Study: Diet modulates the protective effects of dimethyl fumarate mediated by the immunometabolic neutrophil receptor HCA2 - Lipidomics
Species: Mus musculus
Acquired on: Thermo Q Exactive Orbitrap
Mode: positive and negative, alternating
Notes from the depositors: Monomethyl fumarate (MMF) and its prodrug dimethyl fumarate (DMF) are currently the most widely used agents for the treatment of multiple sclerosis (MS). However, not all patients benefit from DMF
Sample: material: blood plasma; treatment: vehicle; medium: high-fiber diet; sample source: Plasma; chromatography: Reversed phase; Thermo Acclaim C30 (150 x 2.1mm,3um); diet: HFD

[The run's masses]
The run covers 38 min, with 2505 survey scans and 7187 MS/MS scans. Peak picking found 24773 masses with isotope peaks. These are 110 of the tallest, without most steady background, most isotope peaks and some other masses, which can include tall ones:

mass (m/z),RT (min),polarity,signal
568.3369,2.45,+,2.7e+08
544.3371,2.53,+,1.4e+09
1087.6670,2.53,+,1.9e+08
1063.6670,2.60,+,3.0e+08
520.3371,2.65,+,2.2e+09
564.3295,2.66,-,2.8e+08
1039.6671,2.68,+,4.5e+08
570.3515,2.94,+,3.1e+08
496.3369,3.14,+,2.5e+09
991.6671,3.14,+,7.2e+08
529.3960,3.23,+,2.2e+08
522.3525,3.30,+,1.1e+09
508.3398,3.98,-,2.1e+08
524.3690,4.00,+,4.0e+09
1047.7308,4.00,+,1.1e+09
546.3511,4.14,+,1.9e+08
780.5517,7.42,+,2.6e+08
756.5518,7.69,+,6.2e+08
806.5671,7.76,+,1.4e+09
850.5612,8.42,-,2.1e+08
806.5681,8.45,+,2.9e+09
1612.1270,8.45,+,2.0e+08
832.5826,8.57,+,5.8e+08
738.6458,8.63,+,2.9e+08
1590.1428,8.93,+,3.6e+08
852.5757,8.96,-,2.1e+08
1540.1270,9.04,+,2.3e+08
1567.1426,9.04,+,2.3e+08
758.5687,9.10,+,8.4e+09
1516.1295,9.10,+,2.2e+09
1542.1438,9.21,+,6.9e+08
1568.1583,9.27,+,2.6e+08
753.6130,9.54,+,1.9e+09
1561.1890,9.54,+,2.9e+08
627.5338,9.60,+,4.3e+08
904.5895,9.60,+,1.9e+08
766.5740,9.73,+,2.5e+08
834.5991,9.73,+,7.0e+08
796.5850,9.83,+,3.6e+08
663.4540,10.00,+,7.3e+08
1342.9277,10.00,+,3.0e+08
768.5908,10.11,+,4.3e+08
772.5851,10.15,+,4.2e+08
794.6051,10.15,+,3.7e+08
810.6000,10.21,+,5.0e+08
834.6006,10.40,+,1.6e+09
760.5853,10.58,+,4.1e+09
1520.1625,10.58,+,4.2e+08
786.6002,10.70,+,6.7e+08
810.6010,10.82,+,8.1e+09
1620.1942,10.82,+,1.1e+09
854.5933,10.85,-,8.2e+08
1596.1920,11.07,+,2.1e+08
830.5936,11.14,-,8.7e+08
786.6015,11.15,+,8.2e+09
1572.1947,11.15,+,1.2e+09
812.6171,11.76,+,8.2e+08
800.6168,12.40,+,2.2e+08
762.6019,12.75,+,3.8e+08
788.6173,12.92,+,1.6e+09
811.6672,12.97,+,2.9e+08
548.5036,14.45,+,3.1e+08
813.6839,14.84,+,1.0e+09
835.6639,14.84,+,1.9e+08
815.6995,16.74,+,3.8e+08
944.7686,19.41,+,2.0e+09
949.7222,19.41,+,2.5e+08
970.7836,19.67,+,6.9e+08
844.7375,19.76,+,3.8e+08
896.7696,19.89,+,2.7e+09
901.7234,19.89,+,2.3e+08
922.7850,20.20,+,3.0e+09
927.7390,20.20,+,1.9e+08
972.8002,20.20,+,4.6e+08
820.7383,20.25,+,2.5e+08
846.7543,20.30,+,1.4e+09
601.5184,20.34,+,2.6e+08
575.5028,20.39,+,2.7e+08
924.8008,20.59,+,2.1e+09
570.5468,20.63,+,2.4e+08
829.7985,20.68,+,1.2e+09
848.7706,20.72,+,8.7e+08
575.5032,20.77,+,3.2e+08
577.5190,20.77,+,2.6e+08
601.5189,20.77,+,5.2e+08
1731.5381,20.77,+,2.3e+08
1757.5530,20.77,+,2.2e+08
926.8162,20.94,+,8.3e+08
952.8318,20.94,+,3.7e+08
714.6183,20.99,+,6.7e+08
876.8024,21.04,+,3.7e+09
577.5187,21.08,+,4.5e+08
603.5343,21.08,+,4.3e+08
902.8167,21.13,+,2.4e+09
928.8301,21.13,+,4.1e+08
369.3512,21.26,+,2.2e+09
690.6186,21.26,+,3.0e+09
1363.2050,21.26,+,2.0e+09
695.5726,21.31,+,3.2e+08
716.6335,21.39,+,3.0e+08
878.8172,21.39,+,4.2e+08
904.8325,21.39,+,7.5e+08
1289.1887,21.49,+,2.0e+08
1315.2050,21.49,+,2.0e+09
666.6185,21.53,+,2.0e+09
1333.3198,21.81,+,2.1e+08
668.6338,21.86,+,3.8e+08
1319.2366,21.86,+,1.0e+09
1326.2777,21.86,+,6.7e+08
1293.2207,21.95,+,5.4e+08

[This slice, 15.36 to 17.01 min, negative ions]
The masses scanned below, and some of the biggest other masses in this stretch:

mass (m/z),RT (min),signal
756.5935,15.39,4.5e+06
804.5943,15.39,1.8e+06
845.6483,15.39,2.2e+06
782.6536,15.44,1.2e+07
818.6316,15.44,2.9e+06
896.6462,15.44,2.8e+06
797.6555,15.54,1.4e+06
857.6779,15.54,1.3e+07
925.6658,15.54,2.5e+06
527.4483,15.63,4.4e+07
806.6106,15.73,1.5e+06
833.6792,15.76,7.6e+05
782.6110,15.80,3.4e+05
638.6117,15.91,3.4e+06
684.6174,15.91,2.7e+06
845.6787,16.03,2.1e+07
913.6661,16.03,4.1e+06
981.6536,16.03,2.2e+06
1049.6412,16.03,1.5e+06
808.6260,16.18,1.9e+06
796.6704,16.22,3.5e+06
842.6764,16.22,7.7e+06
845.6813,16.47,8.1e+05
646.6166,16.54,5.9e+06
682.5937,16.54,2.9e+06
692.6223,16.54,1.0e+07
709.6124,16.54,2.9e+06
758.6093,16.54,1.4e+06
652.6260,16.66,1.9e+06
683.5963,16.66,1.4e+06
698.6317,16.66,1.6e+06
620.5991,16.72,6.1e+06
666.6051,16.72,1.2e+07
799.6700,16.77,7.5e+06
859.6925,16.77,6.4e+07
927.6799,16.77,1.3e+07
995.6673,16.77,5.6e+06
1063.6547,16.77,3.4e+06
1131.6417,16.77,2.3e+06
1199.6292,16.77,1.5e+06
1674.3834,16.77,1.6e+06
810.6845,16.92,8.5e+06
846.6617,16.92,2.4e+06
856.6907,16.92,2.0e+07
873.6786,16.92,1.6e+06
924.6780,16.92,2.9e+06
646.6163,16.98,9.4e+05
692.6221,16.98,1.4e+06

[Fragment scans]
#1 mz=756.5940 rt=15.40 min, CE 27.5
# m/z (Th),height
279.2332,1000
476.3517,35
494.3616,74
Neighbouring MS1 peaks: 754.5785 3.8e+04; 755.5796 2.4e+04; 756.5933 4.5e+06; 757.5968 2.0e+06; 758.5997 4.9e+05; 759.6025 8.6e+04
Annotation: Ion C43H83NO7P-, likely [M-H]- of C43H84NO7P; structure open. Class: Glycerophospholipids.
Annotated peaks:
494.3616 = C25H53NO6P-
279.2332 = C18H31O2-

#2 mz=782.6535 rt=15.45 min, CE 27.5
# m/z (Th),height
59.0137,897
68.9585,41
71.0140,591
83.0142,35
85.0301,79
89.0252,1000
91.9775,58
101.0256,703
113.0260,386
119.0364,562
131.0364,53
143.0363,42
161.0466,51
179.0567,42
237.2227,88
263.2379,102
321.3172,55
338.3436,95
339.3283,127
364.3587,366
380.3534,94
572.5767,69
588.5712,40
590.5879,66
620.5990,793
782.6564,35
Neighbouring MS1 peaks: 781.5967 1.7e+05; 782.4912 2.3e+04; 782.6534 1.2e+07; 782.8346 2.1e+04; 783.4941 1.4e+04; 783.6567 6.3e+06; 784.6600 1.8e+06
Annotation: [M-H]- of HexCer 40:1;O2, C46H89NO8.
Annotated peaks:
782.6564 = precursor
620.5990 = C40H78NO3-
590.5879 = C39H76NO2-
588.5712 = C39H74NO2-
572.5767 = C39H74NO-
380.3534 = C24H46NO2-
364.3587 = C24H46NO-
339.3283 = C22H43O2-
338.3436 = C22H44NO-
321.3172 = C22H41O-
263.2379 = C18H31O-
237.2227 = C16H29O-
179.0567 = C6H11O6-
161.0466 = C6H9O5-
143.0363 = C6H7O4-
131.0364 = C5H7O4-
119.0364 = C4H7O4-
113.0260 = C5H5O3-
101.0256 = C4H5O3-
89.0252 = C3H5O3-
85.0301 = C4H5O2-
71.0140 = C3H3O2-
59.0137 = C2H3O2-

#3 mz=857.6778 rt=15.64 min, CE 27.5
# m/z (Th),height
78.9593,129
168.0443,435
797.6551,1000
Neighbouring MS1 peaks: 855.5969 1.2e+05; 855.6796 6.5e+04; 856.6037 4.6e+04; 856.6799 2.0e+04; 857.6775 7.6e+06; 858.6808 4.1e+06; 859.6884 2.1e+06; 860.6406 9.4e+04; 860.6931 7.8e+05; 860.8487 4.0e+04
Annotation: [M+HCOO]- of SM 42:2;O2, C47H93N2O6P.
Annotated peaks:
797.6551 = C46H90N2O6P- (loss of C2H4O2)
168.0443 = C4H11NO4P-
78.9593 = O3P-

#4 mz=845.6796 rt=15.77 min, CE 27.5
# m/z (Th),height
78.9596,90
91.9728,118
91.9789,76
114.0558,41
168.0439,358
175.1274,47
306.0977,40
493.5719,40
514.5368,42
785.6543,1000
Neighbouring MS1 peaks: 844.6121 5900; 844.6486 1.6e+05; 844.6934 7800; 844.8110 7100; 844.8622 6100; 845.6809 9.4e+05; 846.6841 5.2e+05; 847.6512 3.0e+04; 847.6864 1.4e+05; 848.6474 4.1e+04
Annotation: Level 3: SM 41:1;O2 | C46H93N2O6P | [M+HCOO]-.
Annotated peaks:
785.6543 = C45H90N2O6P- (loss of C2H4O2)
514.5368 = C36H68N-
168.0439 = C4H11NO4P-
114.0558 = C5H8NO2-
78.9596 = O3P-

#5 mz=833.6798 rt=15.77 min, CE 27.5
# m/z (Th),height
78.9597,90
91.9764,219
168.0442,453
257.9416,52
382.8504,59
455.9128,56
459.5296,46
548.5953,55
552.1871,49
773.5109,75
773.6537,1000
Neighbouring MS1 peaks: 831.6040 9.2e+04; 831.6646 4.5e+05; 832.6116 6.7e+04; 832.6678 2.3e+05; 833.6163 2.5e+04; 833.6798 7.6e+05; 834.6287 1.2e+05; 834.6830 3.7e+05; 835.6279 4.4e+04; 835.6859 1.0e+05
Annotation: [M+HCOO]- of SM 40:0;O2, C45H93N2O6P (rule-based lipid annotation). Only the total of carbons and double bonds is known.
Annotated peaks:
773.6537 = C44H90N2O6P- (loss of C2H4O2)
168.0442 = C4H11NO4P-
78.9597 = O3P-

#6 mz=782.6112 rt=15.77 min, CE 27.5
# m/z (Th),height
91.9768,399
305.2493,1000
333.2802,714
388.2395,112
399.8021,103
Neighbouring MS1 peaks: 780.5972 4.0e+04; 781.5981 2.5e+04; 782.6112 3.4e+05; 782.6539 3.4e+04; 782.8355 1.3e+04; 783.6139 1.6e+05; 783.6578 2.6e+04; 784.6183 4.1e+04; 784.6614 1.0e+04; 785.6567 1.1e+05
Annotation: Ion C45H85NO7P-, likely [M-H]- of C45H86NO7P; structure open. Class: Glycerophospholipids.
Annotated peaks:
333.2802 = C22H37O2-
305.2493 = C20H33O2-

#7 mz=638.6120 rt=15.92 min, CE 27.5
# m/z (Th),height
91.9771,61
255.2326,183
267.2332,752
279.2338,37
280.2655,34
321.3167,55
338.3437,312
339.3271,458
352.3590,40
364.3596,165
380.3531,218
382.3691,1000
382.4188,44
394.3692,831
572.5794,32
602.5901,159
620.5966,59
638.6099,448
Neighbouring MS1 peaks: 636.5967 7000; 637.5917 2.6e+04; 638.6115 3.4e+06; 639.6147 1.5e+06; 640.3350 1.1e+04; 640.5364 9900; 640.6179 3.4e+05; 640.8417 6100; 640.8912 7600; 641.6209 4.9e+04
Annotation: Likely the lipid Cer 40:0;O3 (C40H81NO4, [M-H]-). Another ion of the same compound would help confirm this.
Annotated peaks:
638.6099 = precursor
620.5966 = C40H78NO3- (loss of H2O)
602.5901 = C40H76NO2- (loss of 2 H2O)
394.3692 = C25H48NO2-
382.3691 = C24H48NO2-
380.3531 = C24H46NO2-
364.3596 = C24H46NO-
352.3590 = C23H46NO-
339.3271 = C22H43O2-
338.3437 = C22H44NO-
321.3167 = C22H41O-
267.2332 = C17H31O2-
255.2326 = C16H31O2-

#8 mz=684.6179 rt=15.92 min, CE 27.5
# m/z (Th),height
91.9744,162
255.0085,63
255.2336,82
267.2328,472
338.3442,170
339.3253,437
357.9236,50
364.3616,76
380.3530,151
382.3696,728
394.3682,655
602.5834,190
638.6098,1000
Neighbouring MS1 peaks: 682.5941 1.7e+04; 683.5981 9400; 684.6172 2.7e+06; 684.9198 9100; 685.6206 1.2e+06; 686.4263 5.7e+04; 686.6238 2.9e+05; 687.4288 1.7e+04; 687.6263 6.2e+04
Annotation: Comes out with scan 7, and the two masses fit one molecule, C40H81NO4, as [M-H]- there and [M+HCOO]- here. The ion is then C41H82NO6-.
Annotated peaks:
638.6098 = C40H80NO4- (loss of CH2O2)
394.3682 = C25H48NO2-
382.3696 = C24H48NO2-
380.3530 = C24H46NO2-
364.3616 = C24H46NO-
338.3442 = C22H44NO-
267.2328 = C17H31O2-
255.2336 = C16H31O2-

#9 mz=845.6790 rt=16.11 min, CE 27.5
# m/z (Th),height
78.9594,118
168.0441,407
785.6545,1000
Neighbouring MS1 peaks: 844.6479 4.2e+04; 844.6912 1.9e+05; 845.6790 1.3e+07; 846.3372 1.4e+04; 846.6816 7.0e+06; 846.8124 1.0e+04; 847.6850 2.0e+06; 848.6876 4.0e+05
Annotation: Level 3: SM 41:1;O2 | C46H93N2O6P | [M+HCOO]-. Sum composition; the individual chains are not resolved.
Annotated peaks:
785.6545 = C45H90N2O6P- (loss of C2H4O2)
168.0441 = C4H11NO4P-
78.9594 = O3P-

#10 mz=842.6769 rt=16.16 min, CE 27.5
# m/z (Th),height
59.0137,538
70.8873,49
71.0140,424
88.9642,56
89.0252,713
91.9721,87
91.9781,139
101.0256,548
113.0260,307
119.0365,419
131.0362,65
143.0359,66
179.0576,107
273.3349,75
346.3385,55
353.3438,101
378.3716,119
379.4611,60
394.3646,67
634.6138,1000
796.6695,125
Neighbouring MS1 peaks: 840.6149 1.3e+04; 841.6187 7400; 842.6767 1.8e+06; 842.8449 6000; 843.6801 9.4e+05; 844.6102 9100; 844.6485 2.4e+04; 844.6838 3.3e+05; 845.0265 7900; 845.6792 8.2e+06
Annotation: The ion is C48H92NO10-.
Annotated peaks:
796.6695 = C47H90NO8- (loss of CH2O2)
634.6138 = C41H80NO3-
353.3438 = C23H45O2-
179.0576 = C6H11O6-
143.0359 = C6H7O4-
131.0362 = C5H7O4-
119.0365 = C4H7O4-
113.0260 = C5H5O3-
101.0256 = C4H5O3-
89.0252 = C3H5O3-
71.0140 = C3H3O2-
59.0137 = C2H3O2-

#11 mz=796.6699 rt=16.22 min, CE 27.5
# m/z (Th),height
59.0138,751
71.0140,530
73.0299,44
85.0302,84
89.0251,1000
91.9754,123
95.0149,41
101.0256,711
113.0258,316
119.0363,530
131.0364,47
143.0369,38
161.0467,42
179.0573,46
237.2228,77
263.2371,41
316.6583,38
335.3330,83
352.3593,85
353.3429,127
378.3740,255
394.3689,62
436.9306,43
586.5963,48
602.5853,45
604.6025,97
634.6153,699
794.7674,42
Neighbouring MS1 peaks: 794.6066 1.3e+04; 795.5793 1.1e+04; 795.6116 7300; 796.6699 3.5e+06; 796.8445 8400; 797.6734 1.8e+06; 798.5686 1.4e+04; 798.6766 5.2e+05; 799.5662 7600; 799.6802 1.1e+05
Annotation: Appears at about the same time as scan 10, which has this ion among its fragments, so it may be a piece formed before the scan. Going by this scan only: [M-H]- of HexCer 41:1;O2, C47H91NO8.
Annotated peaks:
634.6153 = C41H80NO3-
604.6025 = C40H78NO2-
586.5963 = C40H76NO-
394.3689 = C25H48NO2-
378.3740 = C25H48NO-
353.3429 = C23H45O2-
352.3593 = C23H46NO-
335.3330 = C23H43O-
263.2371 = C18H31O-
237.2228 = C16H29O-
179.0573 = C6H11O6-
161.0467 = C6H9O5-
131.0364 = C5H7O4-
119.0363 = C4H7O4-
113.0258 = C5H5O3-
101.0256 = C4H5O3-
95.0149 = C5H3O2-
89.0251 = C3H5O3-
85.0302 = C4H5O2-
73.0299 = C3H5O2-
71.0140 = C3H3O2-
59.0138 = C2H3O2-

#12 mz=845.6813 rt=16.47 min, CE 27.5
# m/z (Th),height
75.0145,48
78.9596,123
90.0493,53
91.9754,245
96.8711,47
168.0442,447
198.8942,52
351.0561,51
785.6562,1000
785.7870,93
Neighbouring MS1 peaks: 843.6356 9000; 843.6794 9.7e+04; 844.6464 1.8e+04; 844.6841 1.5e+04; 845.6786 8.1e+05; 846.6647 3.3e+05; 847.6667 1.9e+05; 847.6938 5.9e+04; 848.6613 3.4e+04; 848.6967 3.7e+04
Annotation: The ion is C47H94N2O8P-. Class: Sphingolipids.
Annotated peaks:
785.6562 = C45H90N2O6P- (loss of C2H4O2)
168.0442 = C4H11NO4P-
78.9596 = O3P-

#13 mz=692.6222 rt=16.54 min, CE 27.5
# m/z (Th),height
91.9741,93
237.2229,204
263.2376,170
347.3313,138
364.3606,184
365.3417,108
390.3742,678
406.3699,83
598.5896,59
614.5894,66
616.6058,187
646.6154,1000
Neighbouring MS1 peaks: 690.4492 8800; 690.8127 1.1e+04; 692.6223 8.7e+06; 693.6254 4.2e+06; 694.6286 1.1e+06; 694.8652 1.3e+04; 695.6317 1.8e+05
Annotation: The ion is C43H82NO5-. Class: Sphingolipids.
Annotated peaks:
646.6154 = C42H80NO3- (loss of CH2O2)
616.6058 = C41H78NO2- (loss of C2H4O3)
614.5894 = C41H76NO2- (loss of C2H6O3)
406.3699 = C26H48NO2-
390.3742 = C26H48NO-
365.3417 = C24H45O2-
364.3606 = C24H46NO-
347.3313 = C24H43O-
263.2376 = C18H31O-
237.2229 = C16H29O-

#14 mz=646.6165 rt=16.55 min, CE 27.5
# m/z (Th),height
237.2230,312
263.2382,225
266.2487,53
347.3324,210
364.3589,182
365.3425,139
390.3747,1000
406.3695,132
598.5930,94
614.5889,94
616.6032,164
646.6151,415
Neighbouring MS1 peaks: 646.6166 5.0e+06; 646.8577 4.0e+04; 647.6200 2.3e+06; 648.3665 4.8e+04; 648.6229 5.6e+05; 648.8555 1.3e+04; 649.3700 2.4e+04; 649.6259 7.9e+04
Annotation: Elutes with scan 13, and the two masses fit one molecule, C42H81NO3, as [M+HCOO]- there and [M-H]- here. The ion is then C42H80NO3-.
Annotated peaks:
646.6151 = precursor
616.6032 = C41H78NO2- (loss of CH2O)
614.5889 = C41H76NO2- (loss of CH4O)
598.5930 = C41H76NO- (loss of CH4O2)
406.3695 = C26H48NO2-
390.3747 = C26H48NO-
365.3425 = C24H45O2-
364.3589 = C24H46NO-
347.3324 = C24H43O-
266.2487 = C17H32NO-
263.2382 = C18H31O-
237.2230 = C16H29O-

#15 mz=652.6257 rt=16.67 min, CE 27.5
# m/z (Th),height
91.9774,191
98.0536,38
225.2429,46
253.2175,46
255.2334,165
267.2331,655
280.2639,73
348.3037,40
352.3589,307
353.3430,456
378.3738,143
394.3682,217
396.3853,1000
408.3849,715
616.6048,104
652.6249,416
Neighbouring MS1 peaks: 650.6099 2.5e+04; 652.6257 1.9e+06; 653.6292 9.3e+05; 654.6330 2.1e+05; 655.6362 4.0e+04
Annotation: The ion is C41H82NO4-. Class: Sphingolipids.
Annotated peaks:
652.6249 = precursor
616.6048 = C41H78NO2- (loss of 2 H2O)
408.3849 = C26H50NO2-
396.3853 = C25H50NO2-
394.3682 = C25H48NO2-
378.3738 = C25H48NO-
353.3430 = C23H45O2-
352.3589 = C23H46NO-
280.2639 = C18H34NO-
267.2331 = C17H31O2-
255.2334 = C16H31O2-
253.2175 = C16H29O2-

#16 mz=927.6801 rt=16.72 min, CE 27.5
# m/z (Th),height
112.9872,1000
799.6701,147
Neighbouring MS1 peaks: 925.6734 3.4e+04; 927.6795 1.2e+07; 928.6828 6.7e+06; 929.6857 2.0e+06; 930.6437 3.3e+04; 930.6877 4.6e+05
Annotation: The ion is C49H97N2NaO10P-. Another ion of the same compound would help confirm this.

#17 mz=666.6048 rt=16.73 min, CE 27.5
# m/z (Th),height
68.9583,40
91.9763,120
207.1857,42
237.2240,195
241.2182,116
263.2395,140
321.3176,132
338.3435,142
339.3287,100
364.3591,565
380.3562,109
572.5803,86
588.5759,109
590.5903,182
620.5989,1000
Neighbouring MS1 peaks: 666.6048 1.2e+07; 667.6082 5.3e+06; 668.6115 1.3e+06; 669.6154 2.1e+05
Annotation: The ion is C41H80NO5-. Class: Sphingolipids.
Annotated peaks:
620.5989 = C40H78NO3- (loss of CH2O2)
590.5903 = C39H76NO2- (loss of C2H4O3)
588.5759 = C39H74NO2- (loss of C2H6O3)
572.5803 = C39H74NO- (loss of C2H6O4)
380.3562 = C24H46NO2-
364.3591 = C24H46NO-
339.3287 = C22H43O2-
338.3435 = C22H44NO-
321.3176 = C22H41O-
263.2395 = C18H31O-
241.2182 = C15H29O2-
237.2240 = C16H29O-

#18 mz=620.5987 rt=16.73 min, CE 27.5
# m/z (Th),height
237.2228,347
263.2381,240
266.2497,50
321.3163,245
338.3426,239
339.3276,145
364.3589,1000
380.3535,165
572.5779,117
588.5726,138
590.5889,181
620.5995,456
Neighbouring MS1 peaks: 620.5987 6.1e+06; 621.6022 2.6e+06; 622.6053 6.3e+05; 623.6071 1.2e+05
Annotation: Comes out with scan 17, and the two masses fit one molecule, C40H79NO3, as [M+HCOO]- there and [M-H]- here. [M-H]- of C40H79NO3. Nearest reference: Cer 40:1;O2; the fit is partial. Only the total of carbons and double bonds is known. Compound class: ceramide.
Annotated peaks:
620.5995 = precursor
590.5889 = C39H76NO2- (loss of CH2O)
588.5726 = C39H74NO2- (loss of CH4O)
572.5779 = C39H74NO- (loss of CH4O2)
380.3535 = C24H46NO2-
364.3589 = C24H46NO-
339.3276 = C22H43O2-
338.3426 = C22H44NO-
321.3163 = C22H41O-
263.2381 = C18H31O-
237.2228 = C16H29O-

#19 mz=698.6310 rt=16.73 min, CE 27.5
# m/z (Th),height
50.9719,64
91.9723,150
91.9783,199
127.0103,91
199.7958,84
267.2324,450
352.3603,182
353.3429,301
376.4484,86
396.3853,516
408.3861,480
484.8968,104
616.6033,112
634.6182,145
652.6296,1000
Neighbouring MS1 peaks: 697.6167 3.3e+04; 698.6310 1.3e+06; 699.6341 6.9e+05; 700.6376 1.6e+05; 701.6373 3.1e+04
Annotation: The ion is C42H84NO6-. Class: Sphingolipids.
Annotated peaks:
652.6296 = C41H82NO4- (loss of CH2O2)
634.6182 = C41H80NO3- (loss of CH2O2 + H2O)
616.6033 = C41H78NO2-
408.3861 = C26H50NO2-
396.3853 = C25H50NO2-
353.3429 = C23H45O2-
352.3603 = C23H46NO-
267.2324 = C17H31O2-

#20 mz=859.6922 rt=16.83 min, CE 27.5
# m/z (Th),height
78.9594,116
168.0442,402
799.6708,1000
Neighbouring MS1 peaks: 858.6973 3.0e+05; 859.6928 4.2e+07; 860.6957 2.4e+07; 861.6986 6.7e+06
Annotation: Fragments are those of a sphingomyelin. Mass fits SM 42:1;O2, C47H95N2O6P, as [M+HCOO]-.
Annotated peaks:
799.6708 = C46H92N2O6P- (loss of C2H4O2)
168.0442 = C4H11NO4P-
78.9594 = O3P-

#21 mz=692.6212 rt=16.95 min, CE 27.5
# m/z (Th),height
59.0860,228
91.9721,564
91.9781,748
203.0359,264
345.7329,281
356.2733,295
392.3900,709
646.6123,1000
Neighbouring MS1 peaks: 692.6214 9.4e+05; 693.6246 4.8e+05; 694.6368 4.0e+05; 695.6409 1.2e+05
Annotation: The ion is C43H82NO5-.
Annotated peaks:
646.6123 = C42H80NO3- (loss of CH2O2)
392.3900 = C26H50NO-
356.2733 = C24H36O2-•
59.0860 = C4H11-

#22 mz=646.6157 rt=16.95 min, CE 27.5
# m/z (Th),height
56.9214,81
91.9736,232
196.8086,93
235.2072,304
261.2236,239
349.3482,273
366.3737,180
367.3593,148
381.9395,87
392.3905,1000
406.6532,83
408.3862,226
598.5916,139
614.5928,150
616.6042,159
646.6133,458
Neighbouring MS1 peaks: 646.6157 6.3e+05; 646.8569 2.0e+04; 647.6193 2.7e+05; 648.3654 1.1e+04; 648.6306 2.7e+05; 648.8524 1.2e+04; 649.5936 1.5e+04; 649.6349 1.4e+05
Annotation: The ion is C42H80NO3-.
Annotated peaks:
646.6133 = precursor
616.6042 = C41H78NO2- (loss of CH2O)
614.5928 = C41H76NO2- (loss of CH4O)
598.5916 = C41H76NO- (loss of CH4O2)
408.3862 = C26H50NO2-
392.3905 = C26H50NO-
367.3593 = C24H47O2-
366.3737 = C24H48NO-
349.3482 = C24H45O-
261.2236 = C18H29O-
235.2072 = C16H27O-

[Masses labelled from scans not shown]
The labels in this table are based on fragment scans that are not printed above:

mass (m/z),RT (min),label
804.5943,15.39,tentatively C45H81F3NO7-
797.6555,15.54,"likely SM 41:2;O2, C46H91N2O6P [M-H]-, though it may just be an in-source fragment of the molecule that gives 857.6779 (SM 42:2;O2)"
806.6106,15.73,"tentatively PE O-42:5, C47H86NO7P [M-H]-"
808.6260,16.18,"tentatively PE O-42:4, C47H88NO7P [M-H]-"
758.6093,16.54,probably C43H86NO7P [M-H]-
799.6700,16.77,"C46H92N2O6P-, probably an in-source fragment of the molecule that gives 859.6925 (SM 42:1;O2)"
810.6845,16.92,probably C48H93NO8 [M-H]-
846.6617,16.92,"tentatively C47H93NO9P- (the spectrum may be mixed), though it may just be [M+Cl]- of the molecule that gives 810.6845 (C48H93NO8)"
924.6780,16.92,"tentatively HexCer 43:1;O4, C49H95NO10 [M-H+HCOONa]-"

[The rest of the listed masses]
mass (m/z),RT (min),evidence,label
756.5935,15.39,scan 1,probably C43H84NO7P [M-H]-
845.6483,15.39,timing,probably [M+NO3]- of the molecule that gives 782.6536 (HexCer 40:1;O2)
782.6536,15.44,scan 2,"HexCer 40:1;O2, C46H89NO8 [M-H]-"
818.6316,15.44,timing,probably [M+Cl]- of the molecule that gives 782.6536 (HexCer 40:1;O2)
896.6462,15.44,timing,probably [M+CF3COO]- of the molecule that gives 782.6536 (HexCer 40:1;O2)
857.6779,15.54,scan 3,"SM 42:2;O2, C47H93N2O6P [M+HCOO]-"
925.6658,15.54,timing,probably [M+HCOO+HCOONa]- of the molecule that gives 857.6779 (SM 42:2;O2)
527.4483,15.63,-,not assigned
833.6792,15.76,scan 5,"SM 40:0;O2, C45H93N2O6P [M+HCOO]-"
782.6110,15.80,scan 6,probably C45H86NO7P [M-H]-
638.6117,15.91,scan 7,"likely Cer 40:0;O3, C40H81NO4 [M-H]-"
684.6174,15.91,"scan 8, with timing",probably [M+HCOO]- of the molecule that gives 638.6117 (likely Cer 40:0;O3)
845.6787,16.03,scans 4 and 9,"SM 41:1;O2, C46H93N2O6P [M+HCOO]-"
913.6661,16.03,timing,probably [M+HCOO+HCOONa]- of the molecule that gives 845.6787 (SM 41:1;O2)
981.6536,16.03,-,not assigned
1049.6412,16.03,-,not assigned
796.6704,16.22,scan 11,"HexCer 41:1;O2, C47H91NO8 [M-H]-"
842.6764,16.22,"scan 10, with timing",probably [M+HCOO]- of the molecule that gives 796.6704 (HexCer 41:1;O2)
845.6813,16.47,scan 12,C47H94N2O8P-
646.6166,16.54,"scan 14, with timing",probably [M-H]- of the molecule that gives 692.6223 (C42H81NO3)
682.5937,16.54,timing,probably [M+Cl]- of the molecule that gives 692.6223 (C42H81NO3)
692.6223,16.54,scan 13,"C43H82NO5-, which with 646.6166, 682.5937 and 709.6124 fits [M+HCOO]- of C42H81NO3"
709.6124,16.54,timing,probably [M+NO3]- of the molecule that gives 692.6223 (C42H81NO3)
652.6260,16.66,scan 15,C41H82NO4-
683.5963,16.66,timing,probably [M+NO3]- of the molecule that gives 620.5991 (tentatively Cer 40:1;O2 or an isomer)
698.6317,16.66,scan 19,C42H84NO6-
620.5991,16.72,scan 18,"tentatively Cer 40:1;O2 or an isomer, C40H79NO3 [M-H]-"
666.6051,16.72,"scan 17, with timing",probably [M+HCOO]- of the molecule that gives 620.5991 (tentatively Cer 40:1;O2 or an isomer)
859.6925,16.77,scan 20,"SM 42:1;O2, C47H95N2O6P [M+HCOO]-"
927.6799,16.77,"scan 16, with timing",probably [M+HCOO+HCOONa]- of the molecule that gives 859.6925 (SM 42:1;O2)
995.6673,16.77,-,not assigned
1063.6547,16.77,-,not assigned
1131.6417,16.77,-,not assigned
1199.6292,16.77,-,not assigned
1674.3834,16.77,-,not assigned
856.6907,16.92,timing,probably [M-H]- of the molecule that gives 924.6780 (tentatively HexCer 43:1;O4)
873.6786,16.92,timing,probably [M+NO3]- of the molecule that gives 810.6845 (C48H93NO8)
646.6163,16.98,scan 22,C42H80NO3-
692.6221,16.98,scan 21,C43H82NO5-

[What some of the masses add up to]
- At 15.44 min, 4 masses probably come from one molecule, HexCer 40:1;O2 (C46H89NO8): 782.6536 [M-H]-, 818.6316 [M+Cl]-, 845.6483 [M+NO3]- and 896.6462 [M+CF3COO]-.
- At 15.54 min, 2 masses probably come from one molecule, SM 42:2;O2 (C47H93N2O6P): 857.6779 [M+HCOO]- and 925.6658 [M+HCOO+HCOONa]-.
- At 15.91 min, 2 masses probably come from one molecule, likely Cer 40:0;O3 (C40H81NO4): 638.6117 [M-H]- and 684.6174 [M+HCOO]-.
- At 16.03 min, 2 masses probably come from one molecule, SM 41:1;O2 (C46H93N2O6P): 845.6787 [M+HCOO]- and 913.6661 [M+HCOO+HCOONa]-.
- At 16.22 min, 2 masses probably come from one molecule, HexCer 41:1;O2 (C47H91NO8): 796.6704 [M-H]- and 842.6764 [M+HCOO]-.
- At 16.54 min, 4 masses probably come from one molecule, C42H81NO3: 692.6223 [M+HCOO]-, 646.6166 [M-H]-, 682.5937 [M+Cl]- and 709.6124 [M+NO3]-.
- At 16.72 min, 3 masses probably come from one molecule, tentatively Cer 40:1;O2 or an isomer (C40H79NO3): 620.5991 [M-H]-, 666.6051 [M+HCOO]- and 683.5963 [M+NO3]-.
- At 16.77 min, 3 masses probably come from one molecule, SM 42:1;O2 (C47H95N2O6P): 859.6925 [M+HCOO]-, 927.6799 [M+HCOO+HCOONa]- and 799.6700 fragment.
- At 16.92 min, 2 masses probably come from one molecule, tentatively HexCer 43:1;O4 (C49H95NO10): 924.6780 [M-H+HCOONa]- and 856.6907 [M-H]-.
- At 16.92 min, 2 masses probably come from one molecule, C48H93NO8: 810.6845 [M-H]- and 873.6786 [M+NO3]-.